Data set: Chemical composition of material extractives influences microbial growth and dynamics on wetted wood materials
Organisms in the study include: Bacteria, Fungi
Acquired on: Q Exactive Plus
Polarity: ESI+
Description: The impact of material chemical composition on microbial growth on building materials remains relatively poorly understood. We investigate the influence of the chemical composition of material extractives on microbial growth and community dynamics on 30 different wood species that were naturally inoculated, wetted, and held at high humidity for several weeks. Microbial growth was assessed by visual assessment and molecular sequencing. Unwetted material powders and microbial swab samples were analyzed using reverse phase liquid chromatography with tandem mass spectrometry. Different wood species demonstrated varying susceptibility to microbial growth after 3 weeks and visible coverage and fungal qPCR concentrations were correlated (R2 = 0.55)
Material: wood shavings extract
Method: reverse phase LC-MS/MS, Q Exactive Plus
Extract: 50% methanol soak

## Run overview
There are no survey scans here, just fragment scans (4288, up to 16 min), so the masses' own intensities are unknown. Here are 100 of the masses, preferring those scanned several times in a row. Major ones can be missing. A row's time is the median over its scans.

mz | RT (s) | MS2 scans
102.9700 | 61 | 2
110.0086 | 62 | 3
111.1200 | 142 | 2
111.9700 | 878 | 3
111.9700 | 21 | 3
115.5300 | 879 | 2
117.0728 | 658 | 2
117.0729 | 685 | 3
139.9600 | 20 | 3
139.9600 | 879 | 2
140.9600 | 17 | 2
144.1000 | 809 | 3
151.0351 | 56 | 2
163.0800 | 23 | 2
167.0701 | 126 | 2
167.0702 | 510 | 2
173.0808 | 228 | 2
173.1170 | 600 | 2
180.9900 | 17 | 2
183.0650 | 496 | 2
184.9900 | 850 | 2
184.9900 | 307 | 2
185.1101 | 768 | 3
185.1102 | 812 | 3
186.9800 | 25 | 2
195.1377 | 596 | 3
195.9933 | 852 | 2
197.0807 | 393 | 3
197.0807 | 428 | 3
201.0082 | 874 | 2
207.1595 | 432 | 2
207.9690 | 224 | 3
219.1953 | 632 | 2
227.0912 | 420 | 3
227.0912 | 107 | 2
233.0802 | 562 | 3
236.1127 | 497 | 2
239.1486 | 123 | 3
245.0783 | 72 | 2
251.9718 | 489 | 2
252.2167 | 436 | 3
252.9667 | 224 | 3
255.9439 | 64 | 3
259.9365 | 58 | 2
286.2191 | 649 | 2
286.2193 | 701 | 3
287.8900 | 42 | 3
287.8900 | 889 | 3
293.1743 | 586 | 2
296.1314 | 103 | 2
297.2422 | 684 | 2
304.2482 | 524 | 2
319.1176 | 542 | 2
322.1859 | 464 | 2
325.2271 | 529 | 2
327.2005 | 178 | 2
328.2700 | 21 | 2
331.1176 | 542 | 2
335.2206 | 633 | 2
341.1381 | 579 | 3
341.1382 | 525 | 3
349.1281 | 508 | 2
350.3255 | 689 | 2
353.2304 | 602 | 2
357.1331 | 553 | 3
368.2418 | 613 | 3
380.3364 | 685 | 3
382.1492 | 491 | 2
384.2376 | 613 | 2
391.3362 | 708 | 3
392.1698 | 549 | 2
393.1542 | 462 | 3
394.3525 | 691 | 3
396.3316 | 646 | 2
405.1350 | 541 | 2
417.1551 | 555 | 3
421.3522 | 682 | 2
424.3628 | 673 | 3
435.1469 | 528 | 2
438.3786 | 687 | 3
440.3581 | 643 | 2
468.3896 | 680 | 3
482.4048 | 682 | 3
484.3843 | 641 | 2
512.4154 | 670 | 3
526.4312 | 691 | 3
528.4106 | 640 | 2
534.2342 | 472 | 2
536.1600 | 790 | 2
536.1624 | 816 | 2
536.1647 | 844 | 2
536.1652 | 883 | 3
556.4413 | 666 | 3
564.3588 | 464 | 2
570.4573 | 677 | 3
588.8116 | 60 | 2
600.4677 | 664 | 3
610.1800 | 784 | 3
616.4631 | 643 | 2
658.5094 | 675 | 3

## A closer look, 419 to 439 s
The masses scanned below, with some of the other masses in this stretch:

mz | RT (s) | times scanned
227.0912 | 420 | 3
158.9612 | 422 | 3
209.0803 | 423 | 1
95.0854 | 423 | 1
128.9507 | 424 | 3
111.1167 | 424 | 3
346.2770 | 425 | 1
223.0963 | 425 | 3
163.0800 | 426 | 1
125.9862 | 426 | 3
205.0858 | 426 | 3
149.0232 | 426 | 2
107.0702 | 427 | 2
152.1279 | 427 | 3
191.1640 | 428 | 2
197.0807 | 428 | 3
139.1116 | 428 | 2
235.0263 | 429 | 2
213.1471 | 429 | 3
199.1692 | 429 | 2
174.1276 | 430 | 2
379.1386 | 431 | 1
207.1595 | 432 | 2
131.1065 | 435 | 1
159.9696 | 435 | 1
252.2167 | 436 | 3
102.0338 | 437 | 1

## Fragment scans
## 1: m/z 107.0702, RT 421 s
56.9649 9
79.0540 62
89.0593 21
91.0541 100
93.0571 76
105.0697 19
Composition C4H11O3+; not identified further. Some main peaks are unassigned, so the spectrum may be mixed.

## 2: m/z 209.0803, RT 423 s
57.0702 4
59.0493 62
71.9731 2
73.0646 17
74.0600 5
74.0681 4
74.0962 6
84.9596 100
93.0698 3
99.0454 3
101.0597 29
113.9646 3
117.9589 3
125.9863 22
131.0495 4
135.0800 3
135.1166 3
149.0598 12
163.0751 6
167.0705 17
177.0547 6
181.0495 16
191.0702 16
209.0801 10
Composition C11H13O4+; not identified further. Confidence 1.00.
Structure candidates for C11H12O4 [M+H]+, most likely first:
  Sinapaldehyde, COc1cc(C=CC=O)cc(OC)c1O (19%)
  Methyl ferulate, COC(=O)C=Cc1ccc(O)c(OC)c1 (6%)
  something else (75%)
Annotated peaks:
  57.0702 = C4H9+ loss of C7H4O4
  59.0493 = C3H7O+ loss of C8H6O3
  73.0646 = C4H9O+ loss of C7H4O3
  101.0597 = C5H9O2+ loss of C6H4O2
  131.0495 = C9H7O+ loss of C2H6O3
  149.0598 = C9H9O2+ loss of C2H4O2
  163.0751 = C10H11O2+ loss of CH2O2
  167.0705 = C9H11O3+ loss of C2H2O
  177.0547 = C10H9O3+ loss of CH4O
  181.0495 = C9H9O4+ loss of C2H4
  191.0702 = C11H11O3+ loss of H2O
  209.0801 = C11H13O4+ precursor

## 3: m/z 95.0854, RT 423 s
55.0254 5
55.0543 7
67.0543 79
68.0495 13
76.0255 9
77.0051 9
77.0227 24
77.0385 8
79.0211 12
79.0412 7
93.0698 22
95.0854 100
Composition C7H11+; not identified further.

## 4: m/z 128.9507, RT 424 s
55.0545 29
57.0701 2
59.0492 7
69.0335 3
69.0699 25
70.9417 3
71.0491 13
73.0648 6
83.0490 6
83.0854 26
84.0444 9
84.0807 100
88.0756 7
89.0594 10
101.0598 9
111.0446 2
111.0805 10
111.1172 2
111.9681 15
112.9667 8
Unknown.

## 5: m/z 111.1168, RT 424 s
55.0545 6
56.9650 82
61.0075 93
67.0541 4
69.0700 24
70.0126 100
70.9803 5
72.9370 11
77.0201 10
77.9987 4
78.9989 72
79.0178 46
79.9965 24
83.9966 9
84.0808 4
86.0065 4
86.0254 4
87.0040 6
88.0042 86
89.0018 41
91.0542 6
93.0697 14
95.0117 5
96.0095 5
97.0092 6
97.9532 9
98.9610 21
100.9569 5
Best ion formula, uncertain: C8H15+. The call may need more than this one scan. Some main peaks are unassigned, so the spectrum may be mixed.

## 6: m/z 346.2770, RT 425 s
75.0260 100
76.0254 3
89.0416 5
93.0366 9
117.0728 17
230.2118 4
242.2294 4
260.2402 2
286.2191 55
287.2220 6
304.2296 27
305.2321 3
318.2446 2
Precursor loses C3H6 to 304.2296. Ranked ion formulas (unconfirmed): C19H40NO2S+ 0.69. If right, neutral C19H39NO2S, [M+H]+. Assuming C19H40NO2S+: peaks explained: 304.2296 C16H34NO2S+, 286.2191 C16H32NOS+, 230.2118 C13H28NO2+, 117.0728 C6H13S+, 93.0366 C3H9OS+, 89.0416 C4H9S+, 75.0260 C3H7S+.

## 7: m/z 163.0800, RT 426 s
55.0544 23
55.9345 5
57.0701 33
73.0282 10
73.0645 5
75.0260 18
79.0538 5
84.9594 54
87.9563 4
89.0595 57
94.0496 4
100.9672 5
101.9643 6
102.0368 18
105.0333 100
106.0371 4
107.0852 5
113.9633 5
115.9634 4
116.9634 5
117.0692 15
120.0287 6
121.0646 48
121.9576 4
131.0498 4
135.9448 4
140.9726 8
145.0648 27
By mass alone: 89.0595 C4H9O2+, 73.0282 C3H5O2+, 57.0701 C4H9+, 55.0544 C4H7+.

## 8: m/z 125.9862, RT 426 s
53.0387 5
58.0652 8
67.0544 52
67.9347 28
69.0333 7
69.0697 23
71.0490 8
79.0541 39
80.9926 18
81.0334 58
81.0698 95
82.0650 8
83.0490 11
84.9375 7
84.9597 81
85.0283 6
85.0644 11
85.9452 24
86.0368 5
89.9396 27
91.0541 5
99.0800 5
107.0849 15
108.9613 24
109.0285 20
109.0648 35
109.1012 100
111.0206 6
No annotation.

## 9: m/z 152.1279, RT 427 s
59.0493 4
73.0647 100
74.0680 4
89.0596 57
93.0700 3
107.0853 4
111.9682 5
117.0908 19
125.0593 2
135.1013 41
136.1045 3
Tentatively 2-(2-Ethoxyethoxy)ethanol, CCOCCOCCO (C6H14O3, [M+NH4]+). Confidence 0.50. Class: Organooxygen compounds.
Structure candidates for C6H14O3 [M+NH4]+, most likely first:
  2-(2-Ethoxyethoxy)ethanol, CCOCCOCCO (50%)
  something else (50%)
Annotated peaks:
  73.0647 = C4H9O+
  89.0596 = C4H9O2+
  117.0908 = C6H13O2+ loss of H2O + NH3
  135.1013 = C6H15O3+ loss of NH3

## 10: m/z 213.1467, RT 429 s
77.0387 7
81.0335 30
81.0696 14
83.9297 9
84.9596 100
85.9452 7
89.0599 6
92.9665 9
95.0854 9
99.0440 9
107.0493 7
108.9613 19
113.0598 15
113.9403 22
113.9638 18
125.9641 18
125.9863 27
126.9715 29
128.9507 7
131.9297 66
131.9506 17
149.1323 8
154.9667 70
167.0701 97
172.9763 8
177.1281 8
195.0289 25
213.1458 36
Best ion formula, uncertain: C10H22NaO3+. Another ion of the same compound would help confirm this. Some main peaks are unassigned, so the spectrum may be mixed.

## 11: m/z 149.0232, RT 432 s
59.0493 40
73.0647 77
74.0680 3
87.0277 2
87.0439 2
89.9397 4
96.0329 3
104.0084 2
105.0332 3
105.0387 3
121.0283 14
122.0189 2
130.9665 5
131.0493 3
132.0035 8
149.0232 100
Best ion formula, uncertain: C8H5O3+. A better scan would help confirm this. Some main peaks are unassigned, so the spectrum may be mixed.

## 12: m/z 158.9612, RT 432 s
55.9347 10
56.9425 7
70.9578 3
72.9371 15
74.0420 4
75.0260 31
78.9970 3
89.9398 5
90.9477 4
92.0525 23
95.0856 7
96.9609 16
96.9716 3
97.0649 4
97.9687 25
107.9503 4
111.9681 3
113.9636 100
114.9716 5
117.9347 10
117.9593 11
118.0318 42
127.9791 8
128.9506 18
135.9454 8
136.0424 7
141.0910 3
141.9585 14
Likely inorganic or metal-containing ion. Confidence 0.80.

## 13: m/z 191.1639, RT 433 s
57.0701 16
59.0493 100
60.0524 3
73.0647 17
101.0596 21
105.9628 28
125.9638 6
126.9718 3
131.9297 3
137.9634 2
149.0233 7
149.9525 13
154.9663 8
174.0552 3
Likely formula C10H22O3 ([M+H]+, ion C10H23O3+). Confidence 0.82. Class: Organooxygen compounds.
Structure candidates for C10H22O3 [M+H]+, most likely first:
  1-(1-butoxypropan-2-yloxy)propan-2-ol, CCCCOCC(C)OCC(C)O (18%)
  2-(2-butoxypropoxy)propan-1-ol, CCCCOC(C)COC(C)CO (5%)
  something else (77%)
Annotated peaks:
  57.0701 = C4H9+ loss of C6H14O3
  59.0493 = C3H7O+ loss of C7H16O2
  73.0647 = C4H9O+ loss of C6H14O2
  101.0596 = C5H9O2+

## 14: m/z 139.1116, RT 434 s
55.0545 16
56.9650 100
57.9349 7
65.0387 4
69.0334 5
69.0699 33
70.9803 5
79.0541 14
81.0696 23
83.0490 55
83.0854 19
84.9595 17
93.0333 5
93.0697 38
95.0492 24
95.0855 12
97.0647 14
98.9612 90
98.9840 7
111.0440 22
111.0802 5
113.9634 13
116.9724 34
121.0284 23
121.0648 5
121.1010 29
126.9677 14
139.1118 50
Composition C9H15O+; not identified further.

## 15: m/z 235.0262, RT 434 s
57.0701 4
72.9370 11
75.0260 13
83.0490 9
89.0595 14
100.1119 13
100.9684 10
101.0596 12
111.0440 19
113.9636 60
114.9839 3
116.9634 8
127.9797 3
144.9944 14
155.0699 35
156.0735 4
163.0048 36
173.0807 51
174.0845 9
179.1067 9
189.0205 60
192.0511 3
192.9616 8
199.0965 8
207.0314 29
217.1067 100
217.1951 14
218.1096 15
Precursor loses CO to 207.0314, CH2O2 to 189.0205, SO3 to 155.0699. By mass alone: 89.0595 C4H9O2+.

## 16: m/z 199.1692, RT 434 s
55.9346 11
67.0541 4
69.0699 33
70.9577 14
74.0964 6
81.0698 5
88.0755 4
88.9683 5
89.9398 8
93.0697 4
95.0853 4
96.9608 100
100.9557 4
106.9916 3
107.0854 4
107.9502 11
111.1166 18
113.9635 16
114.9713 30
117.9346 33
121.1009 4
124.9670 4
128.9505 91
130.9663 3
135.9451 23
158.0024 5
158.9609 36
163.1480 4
Best ion formula, uncertain: C12H23O2+. Some main peaks are unassigned, so the spectrum may be mixed.

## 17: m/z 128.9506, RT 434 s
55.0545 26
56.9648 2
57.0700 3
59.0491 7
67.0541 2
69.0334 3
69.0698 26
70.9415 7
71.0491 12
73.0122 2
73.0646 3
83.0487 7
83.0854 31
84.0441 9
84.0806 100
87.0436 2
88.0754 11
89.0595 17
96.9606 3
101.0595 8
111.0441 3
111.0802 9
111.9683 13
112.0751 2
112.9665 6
No confident match or formula.

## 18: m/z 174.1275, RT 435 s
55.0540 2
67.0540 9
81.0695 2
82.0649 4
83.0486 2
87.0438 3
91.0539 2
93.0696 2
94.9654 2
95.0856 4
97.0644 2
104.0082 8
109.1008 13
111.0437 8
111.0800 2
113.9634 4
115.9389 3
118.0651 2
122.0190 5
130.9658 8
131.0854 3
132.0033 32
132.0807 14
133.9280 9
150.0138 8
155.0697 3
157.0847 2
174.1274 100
Best ion formula, uncertain: C12H16N+. The call may need more than this one scan.

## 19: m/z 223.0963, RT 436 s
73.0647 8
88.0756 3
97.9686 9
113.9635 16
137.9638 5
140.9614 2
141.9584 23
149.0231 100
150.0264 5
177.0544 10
Tentatively Diethyl phthalate, CCOC(=O)c1ccccc1C(=O)OCC (C12H14O4, [M+H]+). Confidence 0.58. Class: Benzene and substituted derivatives.
Structure candidates for C12H14O4 [M+H]+, most likely first:
  Diethyl phthalate, CCOC(=O)c1ccccc1C(=O)OCC (58%)
  something else (42%)
Annotated peaks:
  73.0647 = C4H9O+ loss of C8H6O3
  149.0231 = C8H5O3+ loss of C4H10O
  177.0544 = C10H9O3+ loss of C2H6O

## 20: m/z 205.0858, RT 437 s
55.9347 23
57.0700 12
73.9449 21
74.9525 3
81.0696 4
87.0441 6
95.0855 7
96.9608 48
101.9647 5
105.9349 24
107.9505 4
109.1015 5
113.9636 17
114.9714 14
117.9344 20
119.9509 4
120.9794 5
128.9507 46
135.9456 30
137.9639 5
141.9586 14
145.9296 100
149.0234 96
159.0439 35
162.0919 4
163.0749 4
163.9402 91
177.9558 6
Best ion formula, uncertain: C12H13O3+. Some main peaks are unassigned, so the spectrum may be mixed.

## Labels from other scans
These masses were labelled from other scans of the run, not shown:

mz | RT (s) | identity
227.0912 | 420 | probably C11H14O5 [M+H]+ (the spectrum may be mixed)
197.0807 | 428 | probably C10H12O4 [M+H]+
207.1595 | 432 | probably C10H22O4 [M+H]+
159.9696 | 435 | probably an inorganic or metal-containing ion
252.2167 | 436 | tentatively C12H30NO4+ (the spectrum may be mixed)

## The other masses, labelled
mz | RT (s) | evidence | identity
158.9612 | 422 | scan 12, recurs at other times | probably an inorganic or metal-containing ion (perhaps background, or a peak's tail)
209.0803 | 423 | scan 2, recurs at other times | C11H13O4+ (perhaps background, or a peak's tail)
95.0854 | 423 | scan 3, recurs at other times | probably C7H11+ (perhaps background, or a peak's tail)
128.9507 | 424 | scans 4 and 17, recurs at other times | no label (perhaps background, or a peak's tail)
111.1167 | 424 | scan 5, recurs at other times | tentatively C8H15+ (the spectrum may be mixed) (perhaps background, or a peak's tail)
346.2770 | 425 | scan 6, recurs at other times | no label (perhaps background, or a peak's tail)
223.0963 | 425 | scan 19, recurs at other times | tentatively Diethyl phthalate, C12H14O4 [M+H]+, usually a lab contaminant (perhaps background, or a peak's tail)
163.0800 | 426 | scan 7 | no label
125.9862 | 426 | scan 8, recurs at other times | no label (perhaps background, or a peak's tail)
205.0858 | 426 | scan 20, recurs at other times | tentatively C12H13O3+ (the spectrum may be mixed) (perhaps background, or a peak's tail)
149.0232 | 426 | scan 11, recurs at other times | tentatively C8H5O3+ (the spectrum may be mixed) (perhaps background, or a peak's tail)
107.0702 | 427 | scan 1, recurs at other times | probably C4H11O3+ (the spectrum may be mixed) (perhaps background, or a peak's tail)
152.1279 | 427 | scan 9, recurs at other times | tentatively 2-(2-Ethoxyethoxy)ethanol, C6H14O3 [M+NH4]+, usually a lab contaminant (perhaps background, or a peak's tail)
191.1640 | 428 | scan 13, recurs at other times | probably C10H22O3 [M+H]+ (perhaps background, or a peak's tail)
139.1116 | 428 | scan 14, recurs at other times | probably C9H15O+ (perhaps background, or a peak's tail)
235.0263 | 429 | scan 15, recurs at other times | no label (perhaps background, or a peak's tail)
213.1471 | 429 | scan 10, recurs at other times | tentatively C10H22NaO3+ (the spectrum may be mixed) (perhaps background, or a peak's tail)
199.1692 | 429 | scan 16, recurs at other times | tentatively C12H23O2+ (the spectrum may be mixed) (perhaps background, or a peak's tail)
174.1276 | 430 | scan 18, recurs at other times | tentatively C12H16N+ (perhaps background, or a peak's tail)
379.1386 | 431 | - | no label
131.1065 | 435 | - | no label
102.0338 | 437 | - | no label